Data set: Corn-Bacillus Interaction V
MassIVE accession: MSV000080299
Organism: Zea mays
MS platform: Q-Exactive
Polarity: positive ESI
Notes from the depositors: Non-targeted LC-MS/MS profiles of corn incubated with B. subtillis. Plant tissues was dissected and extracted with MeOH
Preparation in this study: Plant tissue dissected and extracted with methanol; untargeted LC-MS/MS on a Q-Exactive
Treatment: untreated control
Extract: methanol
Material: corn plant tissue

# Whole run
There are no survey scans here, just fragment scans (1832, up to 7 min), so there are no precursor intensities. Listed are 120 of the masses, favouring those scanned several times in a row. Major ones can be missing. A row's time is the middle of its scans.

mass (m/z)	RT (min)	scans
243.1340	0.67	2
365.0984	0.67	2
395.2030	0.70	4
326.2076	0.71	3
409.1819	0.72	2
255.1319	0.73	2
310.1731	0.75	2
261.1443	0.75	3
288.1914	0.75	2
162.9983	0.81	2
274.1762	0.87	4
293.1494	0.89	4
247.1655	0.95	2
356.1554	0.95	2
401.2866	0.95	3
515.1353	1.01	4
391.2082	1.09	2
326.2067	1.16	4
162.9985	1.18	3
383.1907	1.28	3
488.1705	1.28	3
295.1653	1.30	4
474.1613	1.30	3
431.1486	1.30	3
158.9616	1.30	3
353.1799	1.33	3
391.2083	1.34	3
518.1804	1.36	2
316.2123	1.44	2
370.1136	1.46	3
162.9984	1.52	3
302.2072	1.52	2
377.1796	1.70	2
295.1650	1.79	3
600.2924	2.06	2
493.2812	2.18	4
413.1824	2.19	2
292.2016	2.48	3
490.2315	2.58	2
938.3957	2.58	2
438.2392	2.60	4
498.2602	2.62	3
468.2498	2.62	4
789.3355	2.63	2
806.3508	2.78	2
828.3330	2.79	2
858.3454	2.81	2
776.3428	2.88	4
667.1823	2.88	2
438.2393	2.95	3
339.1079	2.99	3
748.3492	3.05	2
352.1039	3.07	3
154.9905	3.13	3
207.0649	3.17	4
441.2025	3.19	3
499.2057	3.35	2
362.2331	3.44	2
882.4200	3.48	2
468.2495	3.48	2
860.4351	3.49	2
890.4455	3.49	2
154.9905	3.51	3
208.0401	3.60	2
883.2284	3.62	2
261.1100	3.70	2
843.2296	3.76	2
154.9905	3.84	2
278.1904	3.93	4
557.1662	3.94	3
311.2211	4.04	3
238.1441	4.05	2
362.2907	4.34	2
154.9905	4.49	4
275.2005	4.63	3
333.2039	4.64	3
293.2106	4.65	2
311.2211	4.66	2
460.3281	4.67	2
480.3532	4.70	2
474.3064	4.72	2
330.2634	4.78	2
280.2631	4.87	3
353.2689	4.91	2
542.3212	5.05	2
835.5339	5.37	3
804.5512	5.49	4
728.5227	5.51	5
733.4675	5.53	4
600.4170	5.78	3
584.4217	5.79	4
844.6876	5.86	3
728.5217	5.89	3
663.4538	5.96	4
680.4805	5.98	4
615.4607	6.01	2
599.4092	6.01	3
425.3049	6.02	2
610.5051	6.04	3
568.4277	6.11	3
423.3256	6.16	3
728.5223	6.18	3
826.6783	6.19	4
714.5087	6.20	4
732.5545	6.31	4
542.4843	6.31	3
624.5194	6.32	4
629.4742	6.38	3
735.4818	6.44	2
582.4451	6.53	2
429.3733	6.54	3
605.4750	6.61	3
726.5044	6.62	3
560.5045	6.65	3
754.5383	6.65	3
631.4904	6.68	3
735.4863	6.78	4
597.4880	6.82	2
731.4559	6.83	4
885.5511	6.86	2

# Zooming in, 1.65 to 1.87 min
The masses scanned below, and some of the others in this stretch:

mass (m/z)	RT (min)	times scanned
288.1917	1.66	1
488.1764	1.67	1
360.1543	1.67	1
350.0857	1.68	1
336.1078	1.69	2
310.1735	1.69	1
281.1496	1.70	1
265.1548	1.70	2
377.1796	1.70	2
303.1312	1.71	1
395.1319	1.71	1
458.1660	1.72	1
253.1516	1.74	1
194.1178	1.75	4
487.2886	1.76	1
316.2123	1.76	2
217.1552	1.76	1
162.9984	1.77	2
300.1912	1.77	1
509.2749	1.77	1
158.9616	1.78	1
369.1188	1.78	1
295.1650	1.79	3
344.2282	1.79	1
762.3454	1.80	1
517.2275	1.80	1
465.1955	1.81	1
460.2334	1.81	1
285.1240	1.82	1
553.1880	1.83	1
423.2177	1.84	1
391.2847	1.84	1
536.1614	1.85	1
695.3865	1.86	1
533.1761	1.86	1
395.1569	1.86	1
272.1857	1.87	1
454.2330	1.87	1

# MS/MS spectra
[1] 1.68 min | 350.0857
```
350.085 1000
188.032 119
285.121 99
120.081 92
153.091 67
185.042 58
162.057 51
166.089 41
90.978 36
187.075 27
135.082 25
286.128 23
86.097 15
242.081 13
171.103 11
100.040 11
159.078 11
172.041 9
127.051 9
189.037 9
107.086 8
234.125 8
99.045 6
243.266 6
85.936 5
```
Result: Ion C14H17NNaO8+, likely [M+Na]+ of C14H17NO8; structure open. This scan alone may not settle the call. Estimated probability 0.91.
Fragment ions: 86.097 C5H12N+; 99.045 C5H7O2+; 100.040 C4H6NO2+; 107.086 C8H11+; 120.081 C8H10N+; 153.091 C9H13O2+; 159.078 C9H12NaO+; 185.042 C6H10NaO5+; 187.075 C12H11O2+; 188.032 C8H7NNaO3+; 350.085 precursor
Candidates for C14H17NO8 [M+Na]+, with the chance of each: HBOA + O-Hex, O=C1Nc2ccccc2OC1OC1OC(CO)C(O)C(O)C1O: 31%; O=C1Oc2ccccc2NC1OC1OC(CO)C(O)C(O)C1O: 5%; not listed: 64%

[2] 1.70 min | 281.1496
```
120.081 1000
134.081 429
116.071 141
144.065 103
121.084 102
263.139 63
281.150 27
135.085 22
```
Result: Ion C14H21N2O4+, likely [M+H]+ of C14H20N2O4; structure open. Estimated probability 1.00. Likely class: Carboxylic acids and derivatives.
Fragment ions: 116.071 C5H10NO2+; 120.081 C8H10N+; 134.081 C5H12NO3+; 144.065 C6H10NO3+; 263.139 C14H19N2O3+ (H2O lost); 281.150 precursor
Candidates for C14H20N2O4 [M+H]+, with the chance of each: COC(=O)C(NC(=O)C(N)Cc1ccccc1)C(C)O (in silico): 21%; not listed: 79%

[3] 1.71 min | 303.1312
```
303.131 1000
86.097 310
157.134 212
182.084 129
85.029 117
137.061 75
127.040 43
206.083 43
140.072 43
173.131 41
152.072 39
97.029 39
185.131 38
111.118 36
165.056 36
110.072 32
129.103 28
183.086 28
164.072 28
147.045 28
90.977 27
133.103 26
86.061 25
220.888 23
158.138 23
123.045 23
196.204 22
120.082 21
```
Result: Appears at about the same time as scan 2, and together they fit one molecule, C14H20N2O4, as [M+H]+ there and [M+Na]+ here. The ion is then C14H20N2NaO4+.
Fragment ions: 85.029 C4H5O2+; 86.061 C4H8NO+; 86.097 C5H12N+; 97.029 C5H5O2+; 111.118 C8H15+; 120.082 C8H10N+; 127.040 C7H6NNa+•; 129.103 C6H13N2O+; 157.134 C8H17N2O+; 165.056 C12H7N+•; 182.084 C12H10N2+•; 303.131 precursor

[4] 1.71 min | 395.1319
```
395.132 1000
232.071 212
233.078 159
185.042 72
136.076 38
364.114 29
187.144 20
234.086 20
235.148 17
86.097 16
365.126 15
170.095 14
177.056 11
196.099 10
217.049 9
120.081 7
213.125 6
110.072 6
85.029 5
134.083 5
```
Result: Level 3: C17H24O9 | [M+Na]+ | Syringin or isomer | COc1cc(C=CCO)cc(OC)c1OC1OC(CO)C(O)C(O)C1O.
Fragment ions: 185.042 C6H10NaO5+; 217.049 C12H9O4+; 232.071 C11H13NaO4+•; 233.078 C11H14NaO4+; 364.114 C16H21NaO8+•; 395.132 precursor

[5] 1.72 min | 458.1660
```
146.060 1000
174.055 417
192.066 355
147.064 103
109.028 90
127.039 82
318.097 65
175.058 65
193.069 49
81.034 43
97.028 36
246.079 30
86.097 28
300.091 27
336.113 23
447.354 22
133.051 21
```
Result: Tentative composition C20H28NO11+. Estimated probability 0.66.
Fragment ions: 81.034 C5H5O+; 109.028 C6H5O2+; 127.039 C6H7O3+; 146.060 C9H8NO+; 174.055 C10H8NO2+; 192.066 C10H10NO3+

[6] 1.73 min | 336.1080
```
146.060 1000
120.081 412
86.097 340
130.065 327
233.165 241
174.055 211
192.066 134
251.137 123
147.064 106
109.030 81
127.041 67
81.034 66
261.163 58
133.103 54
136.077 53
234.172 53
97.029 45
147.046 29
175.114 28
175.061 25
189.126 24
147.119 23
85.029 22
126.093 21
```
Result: Ion formula C16H18NO7+; adduct and structure open. Estimated probability 0.96.
Fragment ions: 81.034 C5H5O+; 86.097 C5H12N+; 97.029 C5H5O2+; 120.081 C8H10N+; 130.065 C9H8N+; 146.060 C9H8NO+; 174.055 C10H8NO2+; 192.066 C10H10NO3+

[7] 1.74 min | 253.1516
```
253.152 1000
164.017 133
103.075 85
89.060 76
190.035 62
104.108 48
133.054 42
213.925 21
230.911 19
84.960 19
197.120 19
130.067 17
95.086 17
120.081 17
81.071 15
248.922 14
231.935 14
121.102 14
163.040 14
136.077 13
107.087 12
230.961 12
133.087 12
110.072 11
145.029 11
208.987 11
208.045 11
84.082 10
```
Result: Tentative composition C11H22N2NaO3+. Another ion of the same compound would help confirm this.

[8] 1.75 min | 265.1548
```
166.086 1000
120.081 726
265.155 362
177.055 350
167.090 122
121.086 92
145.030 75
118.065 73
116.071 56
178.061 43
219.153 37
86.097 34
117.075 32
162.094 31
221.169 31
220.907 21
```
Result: [M+H]+ of C14H20N2O3; a weak lead is 2-(5-aminopentanoylamino)-3-phenylpropanoic acid, NCCCCC(=O)NC(Cc1ccccc1)C(=O)O or something close to it. Estimated probability 0.51.
Fragment ions: 116.071 C5H10NO2+; 118.065 C8H8N+; 120.081 C8H10N+; 166.086 C9H12NO2+ (C5H9NO lost); 177.055 C10H9O3+ (C4H12N2 lost); 265.155 precursor
Candidates for C14H20N2O3 [M+H]+, with the chance of each: 2-(5-aminopentanoylamino)-3-phenylpropanoic acid, NCCCCC(=O)NC(Cc1ccccc1)C(=O)O: 23%; 2-(4-aminopentanoylamino)-3-phenylpropanoic acid, CC(N)CCC(=O)NC(Cc1ccccc1)C(=O)O: 11%; 2-[(4-amino-2-methylbutanoyl)amino]-3-phenylpropanoic acid, CC(CCN)C(=O)NC(Cc1ccccc1)C(=O)O: 4%; not listed: 62%

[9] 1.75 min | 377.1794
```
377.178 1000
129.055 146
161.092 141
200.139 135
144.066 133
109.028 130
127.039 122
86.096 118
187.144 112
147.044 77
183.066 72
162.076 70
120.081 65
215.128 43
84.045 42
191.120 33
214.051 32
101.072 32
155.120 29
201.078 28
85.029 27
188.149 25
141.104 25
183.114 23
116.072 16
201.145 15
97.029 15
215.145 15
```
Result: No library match. Formula: undetermined. Low-mass fragments fit 161.092 C6H13N2O3+, 144.066 C6H10NO3+, 120.081 C8H10N+, 116.072 C5H10NO2+, 101.072 C4H9N2O+, 97.029 C5H5O2+, 86.096 C5H12N+, 85.029 C4H5O2+, 84.045 C4H6NO+.

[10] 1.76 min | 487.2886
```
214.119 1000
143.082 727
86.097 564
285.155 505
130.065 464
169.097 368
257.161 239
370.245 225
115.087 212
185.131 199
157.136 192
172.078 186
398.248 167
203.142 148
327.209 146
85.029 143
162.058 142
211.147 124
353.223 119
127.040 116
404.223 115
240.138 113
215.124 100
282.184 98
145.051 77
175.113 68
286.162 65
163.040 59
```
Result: Tentative composition C21H39N6O7+. Estimated probability 0.50.
Fragment ions: 85.029 C4H5O2+; 86.097 C5H12N+; 115.087 C5H11N2O+; 130.065 C9H8N+; 143.082 C6H11N2O2+; 169.097 C8H13N2O2+; 214.119 C9H16N3O3+; 240.138 C16H18NO+; 257.161 C11H21N4O3+; 285.155 C12H21N4O4+; 286.162 C9H24N3O7+; 353.223 C20H27N5O+•; 370.245 C17H32N5O4+

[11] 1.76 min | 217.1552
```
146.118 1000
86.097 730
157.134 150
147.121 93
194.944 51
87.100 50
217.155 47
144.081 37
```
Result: Ion C10H21N2O3+, likely [M+H]+ of C10H20N2O3; structure open. Estimated probability 0.98. Likely class: Carboxylic acids and derivatives.
Fragment ions: 86.097 C5H12N+; 146.118 C7H16NO2+ (C3H5NO lost); 157.134 C8H17N2O+ (C2H4O2 lost); 217.155 precursor

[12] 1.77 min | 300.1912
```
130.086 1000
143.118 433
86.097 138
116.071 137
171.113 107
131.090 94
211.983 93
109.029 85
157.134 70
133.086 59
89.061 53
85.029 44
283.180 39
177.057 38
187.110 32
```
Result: Ion C14H26N3O4+, likely [M+H]+ of C14H25N3O4; structure open. Estimated probability 0.97.
Fragment ions: 85.029 C4H5O2+; 86.097 C5H12N+; 109.029 C6H5O2+; 116.071 C5H10NO2+; 130.086 C6H12NO2+; 143.118 C7H15N2O+; 157.134 C8H17N2O+; 171.113 C8H15N2O2+

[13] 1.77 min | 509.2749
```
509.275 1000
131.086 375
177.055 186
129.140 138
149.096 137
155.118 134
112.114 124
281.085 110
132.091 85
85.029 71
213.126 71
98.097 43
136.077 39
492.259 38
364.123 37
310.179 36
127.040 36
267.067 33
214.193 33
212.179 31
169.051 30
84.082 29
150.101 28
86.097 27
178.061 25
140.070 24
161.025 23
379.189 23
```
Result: Ion C28H37N4O5+, likely [M+H]+ of C28H36N4O5; structure open. This scan alone may not settle the call. Estimated probability 0.90.
Fragment ions: 84.082 C5H10N+; 85.029 C4H5O2+; 86.097 C5H12N+; 98.097 C6H12N+; 131.086 C10H11+; 140.070 C7H10NO2+; 149.096 C10H13O+; 155.118 C8H15N2O+; 169.051 C9H5N4+; 177.055 C10H9O3+; 213.126 C13H15N3+•; 310.179 C20H24NO2+; 509.275 precursor

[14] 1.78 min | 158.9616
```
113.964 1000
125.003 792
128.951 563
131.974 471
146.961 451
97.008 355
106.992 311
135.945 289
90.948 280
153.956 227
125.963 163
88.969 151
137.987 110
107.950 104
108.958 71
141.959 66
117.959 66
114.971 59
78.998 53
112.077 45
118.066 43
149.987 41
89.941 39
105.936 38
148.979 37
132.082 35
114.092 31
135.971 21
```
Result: Likely salt cluster ion. Estimated probability 0.80.

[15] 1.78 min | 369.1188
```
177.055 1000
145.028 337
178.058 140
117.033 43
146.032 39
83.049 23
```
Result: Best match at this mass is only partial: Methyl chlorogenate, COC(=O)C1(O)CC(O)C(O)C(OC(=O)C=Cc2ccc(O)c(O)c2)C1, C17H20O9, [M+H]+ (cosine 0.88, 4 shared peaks). Candidate ion formulas, none certain: C18H17N4O5+, score 0.25.

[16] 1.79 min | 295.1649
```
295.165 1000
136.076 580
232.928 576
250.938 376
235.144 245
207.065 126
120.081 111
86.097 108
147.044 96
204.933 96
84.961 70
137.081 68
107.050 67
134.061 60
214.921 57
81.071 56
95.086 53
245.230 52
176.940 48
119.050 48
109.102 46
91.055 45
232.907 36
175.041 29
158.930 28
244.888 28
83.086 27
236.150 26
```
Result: [M+H]+ of C15H22N2O4; probably H-Tyr-Leu-OH, CC(C)CC(NC(=O)C(N)Cc1ccc(O)cc1)C(=O)O or a near isomer.

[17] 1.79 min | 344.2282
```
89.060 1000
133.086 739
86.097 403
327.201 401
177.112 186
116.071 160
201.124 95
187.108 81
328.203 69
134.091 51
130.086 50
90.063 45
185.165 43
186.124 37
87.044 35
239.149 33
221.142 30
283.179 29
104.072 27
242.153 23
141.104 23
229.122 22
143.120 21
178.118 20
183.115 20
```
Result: Ion formula C14H34NO8+; adduct and structure open. Estimated probability 1.00. Likely class: Organooxygen compounds.
Fragment ions: 89.060 C4H9O2+; 133.086 C6H13O3+; 177.112 C8H17O4+; 327.201 C14H31O8+ (NH3 lost)

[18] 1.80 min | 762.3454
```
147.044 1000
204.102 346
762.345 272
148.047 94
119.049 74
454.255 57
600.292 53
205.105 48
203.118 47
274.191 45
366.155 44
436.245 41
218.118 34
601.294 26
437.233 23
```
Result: Ion C37H52N3O14+, likely [M+H]+ of C37H51N3O14; structure open. Estimated probability 0.86.
Fragment ions: 119.049 C8H7O+; 147.044 C9H7O2+; 203.118 C12H15N2O+; 204.102 C12H14NO2+; 274.191 C16H24N3O+; 366.155 C18H24NO7+; 436.245 C22H34N3O6+; 454.255 C22H36N3O7+; 600.292 C31H42N3O9+; 762.345 precursor
Candidates for C37H51N3O14 [M+H]+, with the chance of each: O=C(C=Cc1ccc(OC2OC(CO)C(O)C(O)C2O)cc1)NCCCCNCCCNC(=O)C=Cc1ccc(OC2OC(CO)C(O)C(O)C2O)cc1 (in silico): 13%; not listed: 87%

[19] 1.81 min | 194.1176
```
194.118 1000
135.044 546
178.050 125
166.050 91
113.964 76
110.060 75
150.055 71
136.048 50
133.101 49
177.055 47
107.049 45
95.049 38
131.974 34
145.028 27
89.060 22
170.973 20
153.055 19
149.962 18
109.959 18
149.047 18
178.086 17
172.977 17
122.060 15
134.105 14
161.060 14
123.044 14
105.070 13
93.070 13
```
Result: Ion C11H16NO2+, likely [M+H]+ of C11H15NO2; structure open. Estimated probability 0.72.
Fragment ions: 95.049 C6H7O+ (C5H9NO lost); 107.049 C7H7O+ (C4H9NO lost); 110.060 C6H8NO+ (C5H8O lost); 133.101 C10H13+ (CH3NO2 lost); 135.044 C8H7O2+ (C3H9N lost); 150.055 C8H8NO2+ (C3H8 lost); 194.118 precursor

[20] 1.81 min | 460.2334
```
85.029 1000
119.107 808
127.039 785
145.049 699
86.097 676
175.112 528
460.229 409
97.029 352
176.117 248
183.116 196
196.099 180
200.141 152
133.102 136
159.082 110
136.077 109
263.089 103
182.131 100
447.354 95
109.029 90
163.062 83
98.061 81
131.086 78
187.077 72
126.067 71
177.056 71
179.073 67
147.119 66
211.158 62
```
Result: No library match. Formula: undetermined. Low-mass fragments fit 133.102 C10H13+, 131.086 C10H11+, 119.107 C6H15O2+, 109.029 C6H5O2+, 98.061 C5H8NO+, 86.097 C5H12N+, 85.029 C4H5O2+.

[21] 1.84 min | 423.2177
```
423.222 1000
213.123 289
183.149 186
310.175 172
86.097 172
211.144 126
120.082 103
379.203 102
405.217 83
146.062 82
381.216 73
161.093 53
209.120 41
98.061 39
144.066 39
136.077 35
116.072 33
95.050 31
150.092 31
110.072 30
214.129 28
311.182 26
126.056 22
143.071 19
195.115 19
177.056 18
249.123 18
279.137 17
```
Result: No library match. Formula: undetermined. Low-mass fragments fit 150.092 C9H12NO+, 144.066 C6H10NO3+, 143.071 C7H11O3+, 136.077 C8H10NO+, 126.056 C6H8NO2+, 98.061 C5H8NO+, 95.050 C6H7O+, 86.097 C5H12N+.

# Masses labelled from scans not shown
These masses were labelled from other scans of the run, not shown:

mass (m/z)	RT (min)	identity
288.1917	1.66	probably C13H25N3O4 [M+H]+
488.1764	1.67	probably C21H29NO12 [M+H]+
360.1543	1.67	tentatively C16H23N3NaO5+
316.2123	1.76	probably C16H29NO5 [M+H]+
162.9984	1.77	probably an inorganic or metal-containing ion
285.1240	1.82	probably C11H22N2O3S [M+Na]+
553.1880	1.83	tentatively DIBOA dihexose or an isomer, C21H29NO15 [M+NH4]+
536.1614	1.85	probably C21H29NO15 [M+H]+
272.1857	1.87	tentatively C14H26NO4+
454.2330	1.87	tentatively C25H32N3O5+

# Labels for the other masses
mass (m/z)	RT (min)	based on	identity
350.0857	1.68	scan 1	probably C14H17NO8 [M+Na]+
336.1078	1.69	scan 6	C16H18NO7+
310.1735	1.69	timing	probably [M+Na]+ of the molecule that gives 288.1917 (C13H25N3O4)
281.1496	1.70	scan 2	probably C14H20N2O4 [M+H]+
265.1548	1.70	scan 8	tentatively 2-(5-aminopentanoylamino)-3-phenylpropanoic acid or an isomer, C14H20N2O3 [M+H]+
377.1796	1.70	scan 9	unassigned
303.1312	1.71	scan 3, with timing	probably [M+Na]+ of the molecule that gives 281.1496 (C14H20N2O4)
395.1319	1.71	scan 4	tentatively Syringin or an isomer, C17H24O9 [M+Na]+
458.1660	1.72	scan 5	tentatively C20H28NO11+
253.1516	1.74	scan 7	tentatively C11H22N2NaO3+
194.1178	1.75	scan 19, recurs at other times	probably C11H15NO2 [M+H]+ (perhaps background, or a peak's tail)
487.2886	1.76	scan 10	tentatively C21H39N6O7+
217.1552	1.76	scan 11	probably C10H20N2O3 [M+H]+
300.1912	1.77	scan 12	probably C14H25N3O4 [M+H]+
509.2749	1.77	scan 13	probably C28H36N4O5 [M+H]+
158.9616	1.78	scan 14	probably a salt cluster ion
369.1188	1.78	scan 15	unassigned
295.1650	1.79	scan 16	likely H-Tyr-Leu-OH or an isomer, C15H22N2O4 [M+H]+
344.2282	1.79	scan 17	C14H34NO8+
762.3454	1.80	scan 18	probably C37H51N3O14 [M+H]+
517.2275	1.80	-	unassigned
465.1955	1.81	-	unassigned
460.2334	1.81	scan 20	unassigned
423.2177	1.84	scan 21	unassigned
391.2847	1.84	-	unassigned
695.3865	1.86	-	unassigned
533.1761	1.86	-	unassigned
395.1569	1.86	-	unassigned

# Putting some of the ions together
- At 1.66 min, 2 masses probably come from one molecule, C13H25N3O4: 288.1917 [M+H]+ and 310.1735 [M+Na]+.
- At 1.70 min, 2 masses probably come from one molecule, C14H20N2O4: 281.1496 [M+H]+ and 303.1312 [M+Na]+.